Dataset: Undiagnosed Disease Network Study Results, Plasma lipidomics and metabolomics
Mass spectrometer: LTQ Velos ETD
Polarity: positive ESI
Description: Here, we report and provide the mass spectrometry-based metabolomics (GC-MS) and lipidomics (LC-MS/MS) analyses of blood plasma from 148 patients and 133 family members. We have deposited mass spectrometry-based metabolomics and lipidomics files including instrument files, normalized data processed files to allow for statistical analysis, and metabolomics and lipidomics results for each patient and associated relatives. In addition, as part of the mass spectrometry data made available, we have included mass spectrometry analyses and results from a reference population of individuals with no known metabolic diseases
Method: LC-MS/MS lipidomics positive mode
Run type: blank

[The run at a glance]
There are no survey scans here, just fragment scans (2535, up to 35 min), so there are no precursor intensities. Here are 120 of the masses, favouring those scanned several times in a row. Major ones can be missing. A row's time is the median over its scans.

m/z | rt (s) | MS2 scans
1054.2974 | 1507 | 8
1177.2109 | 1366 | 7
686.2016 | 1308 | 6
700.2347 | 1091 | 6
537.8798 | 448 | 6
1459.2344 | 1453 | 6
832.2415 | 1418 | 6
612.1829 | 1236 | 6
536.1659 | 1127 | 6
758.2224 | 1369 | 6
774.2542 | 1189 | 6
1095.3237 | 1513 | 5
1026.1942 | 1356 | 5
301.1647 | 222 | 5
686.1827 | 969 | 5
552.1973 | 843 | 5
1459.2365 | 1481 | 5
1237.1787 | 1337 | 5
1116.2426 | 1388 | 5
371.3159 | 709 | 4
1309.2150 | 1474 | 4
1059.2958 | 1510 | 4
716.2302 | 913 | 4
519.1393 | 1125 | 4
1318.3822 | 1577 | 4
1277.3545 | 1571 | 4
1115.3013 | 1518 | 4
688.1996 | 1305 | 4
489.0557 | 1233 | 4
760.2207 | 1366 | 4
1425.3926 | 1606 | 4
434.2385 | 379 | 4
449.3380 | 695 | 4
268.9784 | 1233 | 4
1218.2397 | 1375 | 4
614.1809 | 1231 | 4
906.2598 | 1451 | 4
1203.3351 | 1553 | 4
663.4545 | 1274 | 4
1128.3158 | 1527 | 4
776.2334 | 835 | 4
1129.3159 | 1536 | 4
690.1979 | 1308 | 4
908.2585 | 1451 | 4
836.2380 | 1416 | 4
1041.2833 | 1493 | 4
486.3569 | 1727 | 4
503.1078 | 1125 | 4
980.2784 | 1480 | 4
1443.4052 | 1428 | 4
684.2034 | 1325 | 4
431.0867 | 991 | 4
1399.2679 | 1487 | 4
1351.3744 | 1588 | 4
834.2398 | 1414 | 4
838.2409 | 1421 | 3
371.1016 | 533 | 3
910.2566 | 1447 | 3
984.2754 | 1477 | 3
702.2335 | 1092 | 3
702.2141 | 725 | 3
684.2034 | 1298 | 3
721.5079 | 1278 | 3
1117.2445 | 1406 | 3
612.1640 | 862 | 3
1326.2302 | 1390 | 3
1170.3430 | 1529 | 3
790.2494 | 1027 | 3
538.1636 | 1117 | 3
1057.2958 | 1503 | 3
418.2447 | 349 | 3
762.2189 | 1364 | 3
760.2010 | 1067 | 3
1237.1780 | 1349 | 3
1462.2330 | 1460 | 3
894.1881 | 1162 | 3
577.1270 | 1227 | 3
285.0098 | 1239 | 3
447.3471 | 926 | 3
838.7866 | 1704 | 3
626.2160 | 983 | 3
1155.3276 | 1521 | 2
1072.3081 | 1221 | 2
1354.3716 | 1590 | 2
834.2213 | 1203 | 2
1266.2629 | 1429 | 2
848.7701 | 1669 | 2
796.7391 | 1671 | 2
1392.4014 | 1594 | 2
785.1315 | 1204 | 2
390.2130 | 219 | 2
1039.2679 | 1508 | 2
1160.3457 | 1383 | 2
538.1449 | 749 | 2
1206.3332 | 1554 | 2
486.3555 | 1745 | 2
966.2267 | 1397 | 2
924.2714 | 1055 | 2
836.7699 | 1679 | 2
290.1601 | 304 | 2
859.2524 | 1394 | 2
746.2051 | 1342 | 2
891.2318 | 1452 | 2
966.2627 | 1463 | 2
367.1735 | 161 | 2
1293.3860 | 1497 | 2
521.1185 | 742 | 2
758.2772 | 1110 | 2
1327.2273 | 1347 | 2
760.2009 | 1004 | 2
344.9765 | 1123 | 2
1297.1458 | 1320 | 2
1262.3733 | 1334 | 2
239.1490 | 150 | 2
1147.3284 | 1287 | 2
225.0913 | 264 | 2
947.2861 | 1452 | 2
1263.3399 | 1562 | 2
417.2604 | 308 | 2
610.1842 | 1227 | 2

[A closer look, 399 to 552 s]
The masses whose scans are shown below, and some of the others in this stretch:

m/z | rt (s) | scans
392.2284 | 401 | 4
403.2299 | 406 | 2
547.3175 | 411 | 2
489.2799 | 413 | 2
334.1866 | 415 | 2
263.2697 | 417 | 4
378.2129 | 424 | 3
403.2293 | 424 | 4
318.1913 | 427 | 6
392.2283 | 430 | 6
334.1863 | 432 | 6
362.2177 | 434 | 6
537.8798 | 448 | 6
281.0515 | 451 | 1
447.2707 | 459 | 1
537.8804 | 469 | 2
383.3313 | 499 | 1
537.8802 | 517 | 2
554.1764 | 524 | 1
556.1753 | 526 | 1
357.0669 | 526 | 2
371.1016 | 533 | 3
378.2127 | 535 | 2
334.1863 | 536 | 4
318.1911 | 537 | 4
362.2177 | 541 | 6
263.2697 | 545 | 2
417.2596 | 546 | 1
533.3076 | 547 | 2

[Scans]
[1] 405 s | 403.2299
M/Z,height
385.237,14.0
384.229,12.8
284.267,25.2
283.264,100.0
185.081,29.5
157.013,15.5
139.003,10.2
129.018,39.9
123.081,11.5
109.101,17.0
By mass alone: 157.013 C6H5O5+, 129.018 C5H5O4+, 123.081 C8H11O+, 109.101 C8H13+.

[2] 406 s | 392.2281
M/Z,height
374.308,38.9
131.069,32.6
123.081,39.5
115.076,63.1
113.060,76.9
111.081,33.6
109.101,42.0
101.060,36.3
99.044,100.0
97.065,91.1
Best ion formula, uncertain: C18H34NO8+.
Assigned peaks: 97.065 = C6H9O+; 99.044 = C5H7O2+; 101.060 = C5H9O2+; 109.101 = C8H13+; 111.081 = C7H11O+; 113.060 = C6H9O2+; 115.076 = C6H11O2+; 123.081 = C8H11O+; 131.069 = C6H11O3+

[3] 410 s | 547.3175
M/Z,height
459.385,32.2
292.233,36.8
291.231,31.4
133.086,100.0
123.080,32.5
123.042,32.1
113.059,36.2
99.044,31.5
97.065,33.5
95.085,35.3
By mass alone: 133.086 C6H13O3+, 123.080 C8H11O+, 99.044 C5H7O2+, 97.065 C6H9O+, 95.085 C7H11+. Commonly read as 133.086 (polyethylene glycol unit), though other structures fit.

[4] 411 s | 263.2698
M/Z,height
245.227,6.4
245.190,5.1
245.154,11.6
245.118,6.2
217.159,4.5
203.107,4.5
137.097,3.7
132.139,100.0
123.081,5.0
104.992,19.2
Best ion formula, uncertain: C14H35N2O2+.
Assigned peaks: 132.139 = C7H18NO+

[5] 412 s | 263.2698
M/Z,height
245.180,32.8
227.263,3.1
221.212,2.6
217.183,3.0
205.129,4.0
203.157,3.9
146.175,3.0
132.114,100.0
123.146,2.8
Best ion formula, uncertain: C14H35N2O2+. A better scan would help confirm this.

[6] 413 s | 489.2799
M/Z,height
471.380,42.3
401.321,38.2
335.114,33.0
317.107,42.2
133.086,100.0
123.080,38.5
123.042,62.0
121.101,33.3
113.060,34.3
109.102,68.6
By mass alone: 121.101 C9H13+, 113.060 C6H9O2+, 109.102 C8H13+.

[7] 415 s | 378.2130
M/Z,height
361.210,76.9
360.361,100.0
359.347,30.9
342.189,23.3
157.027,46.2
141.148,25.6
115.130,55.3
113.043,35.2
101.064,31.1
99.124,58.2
Best ion formula, uncertain: C17H32NO8+. A better scan would help confirm this.

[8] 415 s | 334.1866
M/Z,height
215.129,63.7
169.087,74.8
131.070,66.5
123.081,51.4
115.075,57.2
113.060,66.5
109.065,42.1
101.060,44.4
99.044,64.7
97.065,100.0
Ion C15H28NO7+, likely [M+NH4]+ of C15H24O7; structure open.
Assigned peaks: 97.065 = C6H9O+; 99.044 = C5H7O2+; 101.060 = C5H9O2+; 109.065 = C7H9O+; 113.060 = C6H9O2+; 115.075 = C6H11O2+; 123.081 = C8H11O+; 131.070 = C6H11O3+; 169.087 = C9H13O3+; 215.129 = C11H19O4+

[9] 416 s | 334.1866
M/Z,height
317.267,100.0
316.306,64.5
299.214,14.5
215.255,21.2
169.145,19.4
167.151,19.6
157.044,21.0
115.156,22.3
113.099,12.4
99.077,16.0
Ion formula C15H28NO7+; adduct and structure open. A better scan would help confirm this.

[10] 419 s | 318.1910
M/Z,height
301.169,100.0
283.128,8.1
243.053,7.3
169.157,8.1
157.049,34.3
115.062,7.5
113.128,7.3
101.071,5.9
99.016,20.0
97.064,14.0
Ion formula C15H28NO6+; adduct and structure open. A better scan would help confirm this. Some main peaks are unassigned, so the spectrum may be mixed.

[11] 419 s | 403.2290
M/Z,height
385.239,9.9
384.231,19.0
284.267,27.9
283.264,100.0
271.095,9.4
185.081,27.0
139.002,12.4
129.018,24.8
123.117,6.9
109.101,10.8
By mass alone: 129.018 C5H5O4+, 123.117 C9H15+, 109.101 C8H13+.

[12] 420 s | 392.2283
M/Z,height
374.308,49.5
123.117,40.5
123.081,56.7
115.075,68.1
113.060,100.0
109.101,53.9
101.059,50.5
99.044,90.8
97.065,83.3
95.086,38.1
Best ion formula, uncertain: C18H34NO8+.
Assigned peaks: 95.086 = C7H11+; 97.065 = C6H9O+; 99.044 = C5H7O2+; 101.059 = C5H9O2+; 109.101 = C8H13+; 113.060 = C6H9O2+; 115.075 = C6H11O2+; 123.081 = C8H11O+; 123.117 = C9H15+

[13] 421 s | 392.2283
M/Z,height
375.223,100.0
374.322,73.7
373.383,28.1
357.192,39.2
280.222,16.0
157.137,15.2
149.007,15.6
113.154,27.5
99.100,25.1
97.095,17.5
Best ion formula, uncertain: C18H34NO8+. A better scan would help confirm this.

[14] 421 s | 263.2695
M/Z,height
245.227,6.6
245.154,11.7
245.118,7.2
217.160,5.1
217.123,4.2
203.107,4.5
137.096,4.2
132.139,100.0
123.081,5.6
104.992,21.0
Best ion formula, uncertain: C14H35N2O2+.
Assigned peaks: 132.139 = C7H18NO+

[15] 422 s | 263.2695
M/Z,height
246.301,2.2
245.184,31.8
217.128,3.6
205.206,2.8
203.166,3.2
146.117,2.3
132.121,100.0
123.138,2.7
Best ion formula, uncertain: C14H35N2O2+. A better scan would help confirm this. Some main peaks are unassigned, so the spectrum may be mixed.

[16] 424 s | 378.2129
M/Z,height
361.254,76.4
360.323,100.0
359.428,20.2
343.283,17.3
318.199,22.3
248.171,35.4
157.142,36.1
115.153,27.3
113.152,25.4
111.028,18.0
Best ion formula, uncertain: C17H32NO8+. A better scan would help confirm this.

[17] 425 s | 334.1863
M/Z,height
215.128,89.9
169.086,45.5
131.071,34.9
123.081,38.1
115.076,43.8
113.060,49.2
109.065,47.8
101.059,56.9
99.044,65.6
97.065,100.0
Ion C15H28NO7+, likely [M+NH4]+ of C15H24O7; structure open. A better scan would help confirm this.
Assigned peaks: 97.065 = C6H9O+; 99.044 = C5H7O2+; 101.059 = C5H9O2+; 109.065 = C7H9O+; 113.060 = C6H9O2+; 115.076 = C6H11O2+; 123.081 = C8H11O+; 131.071 = C6H11O3+; 169.086 = C9H13O3+; 215.128 = C11H19O4+

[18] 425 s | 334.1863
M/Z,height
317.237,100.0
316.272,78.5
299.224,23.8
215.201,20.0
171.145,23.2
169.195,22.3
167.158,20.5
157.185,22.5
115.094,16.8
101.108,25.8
Ion formula C15H28NO7+; adduct and structure open. A better scan would help confirm this.

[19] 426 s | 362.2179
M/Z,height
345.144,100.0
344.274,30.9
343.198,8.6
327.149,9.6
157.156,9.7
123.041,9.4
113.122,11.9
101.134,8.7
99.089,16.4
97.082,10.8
Ion formula C17H32NO7+; adduct and structure open. A better scan would help confirm this.

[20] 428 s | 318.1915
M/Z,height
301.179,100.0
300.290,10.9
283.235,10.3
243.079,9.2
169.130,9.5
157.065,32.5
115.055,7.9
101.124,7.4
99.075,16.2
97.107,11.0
Ion formula C15H28NO6+; adduct and structure open. A better scan would help confirm this. Some main peaks are unassigned, so the spectrum may be mixed.

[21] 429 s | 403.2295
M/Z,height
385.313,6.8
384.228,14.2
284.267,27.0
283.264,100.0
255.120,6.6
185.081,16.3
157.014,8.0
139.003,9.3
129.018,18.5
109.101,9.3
By mass alone: 157.014 C6H5O5+, 109.101 C8H13+.

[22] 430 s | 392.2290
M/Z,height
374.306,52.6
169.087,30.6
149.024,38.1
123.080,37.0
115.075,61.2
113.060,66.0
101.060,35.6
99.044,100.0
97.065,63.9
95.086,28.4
Best ion formula, uncertain: C18H34NO8+.
Assigned peaks: 95.086 = C7H11+; 97.065 = C6H9O+; 99.044 = C5H7O2+; 101.060 = C5H9O2+; 113.060 = C6H9O2+; 115.075 = C6H11O2+; 123.080 = C8H11O+; 149.024 = C8H5O3+; 169.087 = C9H13O3+

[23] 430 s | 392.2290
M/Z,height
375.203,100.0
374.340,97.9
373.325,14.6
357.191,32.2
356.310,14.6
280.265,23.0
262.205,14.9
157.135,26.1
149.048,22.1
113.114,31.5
Best ion formula, uncertain: C19H30N5O4+.

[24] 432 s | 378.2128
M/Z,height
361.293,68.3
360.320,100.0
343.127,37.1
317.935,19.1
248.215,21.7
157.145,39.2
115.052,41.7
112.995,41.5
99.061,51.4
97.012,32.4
Best ion formula, uncertain: C17H32NO8+. A better scan would help confirm this.

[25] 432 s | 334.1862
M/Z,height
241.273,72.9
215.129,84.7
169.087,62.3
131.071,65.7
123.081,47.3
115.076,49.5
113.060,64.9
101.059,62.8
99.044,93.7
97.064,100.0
Ion C15H28NO7+, likely [M+NH4]+ of C15H24O7; structure open. A better scan would help confirm this.
Assigned peaks: 97.064 = C6H9O+; 99.044 = C5H7O2+; 101.059 = C5H9O2+; 113.060 = C6H9O2+; 115.076 = C6H11O2+; 123.081 = C8H11O+; 131.071 = C6H11O3+; 169.087 = C9H13O3+; 215.129 = C11H19O4+

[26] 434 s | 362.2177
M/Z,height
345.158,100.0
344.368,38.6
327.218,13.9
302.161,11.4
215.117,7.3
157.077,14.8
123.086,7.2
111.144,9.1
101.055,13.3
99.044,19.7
Ion formula C17H32NO7+; adduct and structure open. A better scan would help confirm this.

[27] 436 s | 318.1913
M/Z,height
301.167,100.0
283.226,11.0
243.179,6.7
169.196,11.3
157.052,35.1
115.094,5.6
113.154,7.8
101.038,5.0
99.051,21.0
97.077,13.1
Ion formula C15H28NO6+; adduct and structure open. A better scan would help confirm this.

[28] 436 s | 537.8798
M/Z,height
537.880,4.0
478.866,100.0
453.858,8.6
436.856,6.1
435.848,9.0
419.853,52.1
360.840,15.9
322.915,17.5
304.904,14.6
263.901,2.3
Reads as inorganic or metal-containing ion.

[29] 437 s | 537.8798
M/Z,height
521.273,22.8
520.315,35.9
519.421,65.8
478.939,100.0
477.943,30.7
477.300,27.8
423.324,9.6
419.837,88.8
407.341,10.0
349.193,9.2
Reads as inorganic or metal-containing ion. A better scan would help confirm this.

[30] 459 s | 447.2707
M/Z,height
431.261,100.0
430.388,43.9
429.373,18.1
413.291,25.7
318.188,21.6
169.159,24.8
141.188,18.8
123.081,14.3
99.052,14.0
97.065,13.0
By mass alone: 169.159 C11H21O+, 97.065 C6H9O+.

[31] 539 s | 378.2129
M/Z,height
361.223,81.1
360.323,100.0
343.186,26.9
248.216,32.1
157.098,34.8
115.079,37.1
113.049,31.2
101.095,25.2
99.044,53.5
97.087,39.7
By mass alone: 157.098 C7H13N2O2+, 99.044 C5H7O2+.

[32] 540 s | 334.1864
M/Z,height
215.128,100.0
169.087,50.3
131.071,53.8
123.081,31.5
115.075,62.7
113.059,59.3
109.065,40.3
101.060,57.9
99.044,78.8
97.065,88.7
Best ion formula, uncertain: C15H28NO7+. This spectrum alone may not be enough to confirm it.
Assigned peaks: 97.065 = C6H9O+; 99.044 = C5H7O2+; 101.060 = C5H9O2+; 109.065 = C7H9O+; 113.059 = C6H9O2+; 115.075 = C6H11O2+; 123.081 = C8H11O+; 131.071 = C6H11O3+; 169.087 = C9H13O3+; 215.128 = C11H19O4+

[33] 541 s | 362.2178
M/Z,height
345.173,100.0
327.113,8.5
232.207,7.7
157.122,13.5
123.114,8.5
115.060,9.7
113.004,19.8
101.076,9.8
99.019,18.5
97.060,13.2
Ion formula C17H32NO7+; adduct and structure open. A better scan would help confirm this.

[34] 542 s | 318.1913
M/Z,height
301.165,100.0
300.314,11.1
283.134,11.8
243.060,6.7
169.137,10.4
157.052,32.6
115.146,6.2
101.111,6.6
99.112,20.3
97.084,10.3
Best ion formula, uncertain: C15H28NO6+.
Assigned peaks: 157.052 = C10H7NO+•; 301.165 = C15H25O6+

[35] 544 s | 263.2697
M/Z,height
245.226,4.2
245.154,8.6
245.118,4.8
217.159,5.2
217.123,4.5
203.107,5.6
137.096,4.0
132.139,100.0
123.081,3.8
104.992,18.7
Best ion formula, uncertain: C14H35N2O2+.
Assigned peaks: 132.139 = C7H18NO+

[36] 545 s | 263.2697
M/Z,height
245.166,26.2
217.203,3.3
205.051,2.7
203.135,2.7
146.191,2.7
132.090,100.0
Best ion formula, uncertain: C14H35N2O2+. A better scan would help confirm this.

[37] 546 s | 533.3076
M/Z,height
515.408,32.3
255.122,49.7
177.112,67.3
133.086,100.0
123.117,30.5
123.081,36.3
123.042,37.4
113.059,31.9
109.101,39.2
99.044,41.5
Best ion formula, uncertain: C28H46NaO8+. A better scan would help confirm this.
Assigned peaks: 99.044 = C5H7O2+; 109.101 = C8H13+; 113.059 = C6H9O2+; 123.042 = C5H8NaO2+; 123.081 = C8H11O+; 123.117 = C9H15+

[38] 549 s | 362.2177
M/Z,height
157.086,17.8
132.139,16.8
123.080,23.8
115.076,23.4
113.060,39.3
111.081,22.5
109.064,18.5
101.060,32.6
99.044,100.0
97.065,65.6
Ion C17H32NO7+, likely [M+NH4]+ of C17H28O7; structure open.
Assigned peaks: 97.065 = C6H9O+; 99.044 = C5H7O2+; 101.060 = C5H9O2+; 111.081 = C7H11O+; 113.060 = C6H9O2+; 115.076 = C6H11O2+; 123.080 = C8H11O+; 157.086 = C8H13O3+

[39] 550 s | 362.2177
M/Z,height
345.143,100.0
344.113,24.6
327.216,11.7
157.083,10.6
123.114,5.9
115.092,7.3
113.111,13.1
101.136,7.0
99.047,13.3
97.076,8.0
Ion formula C17H32NO7+; adduct and structure open. A better scan would help confirm this.

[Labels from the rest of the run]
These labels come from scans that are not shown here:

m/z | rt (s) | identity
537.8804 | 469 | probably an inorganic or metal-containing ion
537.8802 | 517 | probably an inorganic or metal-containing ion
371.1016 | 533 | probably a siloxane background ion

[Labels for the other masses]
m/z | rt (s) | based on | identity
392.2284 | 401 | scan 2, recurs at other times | tentatively C18H34NO8+ (perhaps background, or a peak's tail)
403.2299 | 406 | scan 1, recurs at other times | unknown (perhaps background, or a peak's tail)
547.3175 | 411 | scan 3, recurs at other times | unknown (perhaps background, or a peak's tail)
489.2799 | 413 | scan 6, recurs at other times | unknown (perhaps background, or a peak's tail)
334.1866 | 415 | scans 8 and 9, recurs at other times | probably C15H24O7 [M+NH4]+ (perhaps background, or a peak's tail)
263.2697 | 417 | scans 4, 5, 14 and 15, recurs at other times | tentatively C14H35N2O2+ (perhaps background, or a peak's tail)
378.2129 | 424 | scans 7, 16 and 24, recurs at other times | tentatively C17H32NO8+ (perhaps background, or a peak's tail)
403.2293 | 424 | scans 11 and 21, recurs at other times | unknown (perhaps background, or a peak's tail)
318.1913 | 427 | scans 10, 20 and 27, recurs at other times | probably C15H28NO6+ (the spectrum may be mixed) (perhaps background, or a peak's tail)
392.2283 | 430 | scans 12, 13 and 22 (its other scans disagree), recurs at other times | tentatively C18H34NO8+ (perhaps background, or a peak's tail)
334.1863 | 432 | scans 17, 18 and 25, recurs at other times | probably C15H24O7 [M+NH4]+ (perhaps background, or a peak's tail)
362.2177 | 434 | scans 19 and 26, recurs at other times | probably C17H32NO7+ (perhaps background, or a peak's tail)
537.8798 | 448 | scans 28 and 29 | probably an inorganic or metal-containing ion
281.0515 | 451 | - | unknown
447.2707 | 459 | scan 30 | unknown
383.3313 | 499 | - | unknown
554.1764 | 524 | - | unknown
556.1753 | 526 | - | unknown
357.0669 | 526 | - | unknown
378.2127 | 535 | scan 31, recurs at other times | unknown (perhaps background, or a peak's tail)
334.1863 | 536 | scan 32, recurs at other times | tentatively C15H28NO7+ (perhaps background, or a peak's tail)
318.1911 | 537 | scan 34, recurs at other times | tentatively C15H28NO6+ (perhaps background, or a peak's tail)
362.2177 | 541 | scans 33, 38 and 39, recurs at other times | probably C17H28O7 [M+NH4]+ (perhaps background, or a peak's tail)
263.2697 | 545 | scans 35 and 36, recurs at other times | tentatively C14H35N2O2+ (perhaps background, or a peak's tail)
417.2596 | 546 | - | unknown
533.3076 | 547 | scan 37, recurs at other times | tentatively C28H46NaO8+ (perhaps background, or a peak's tail)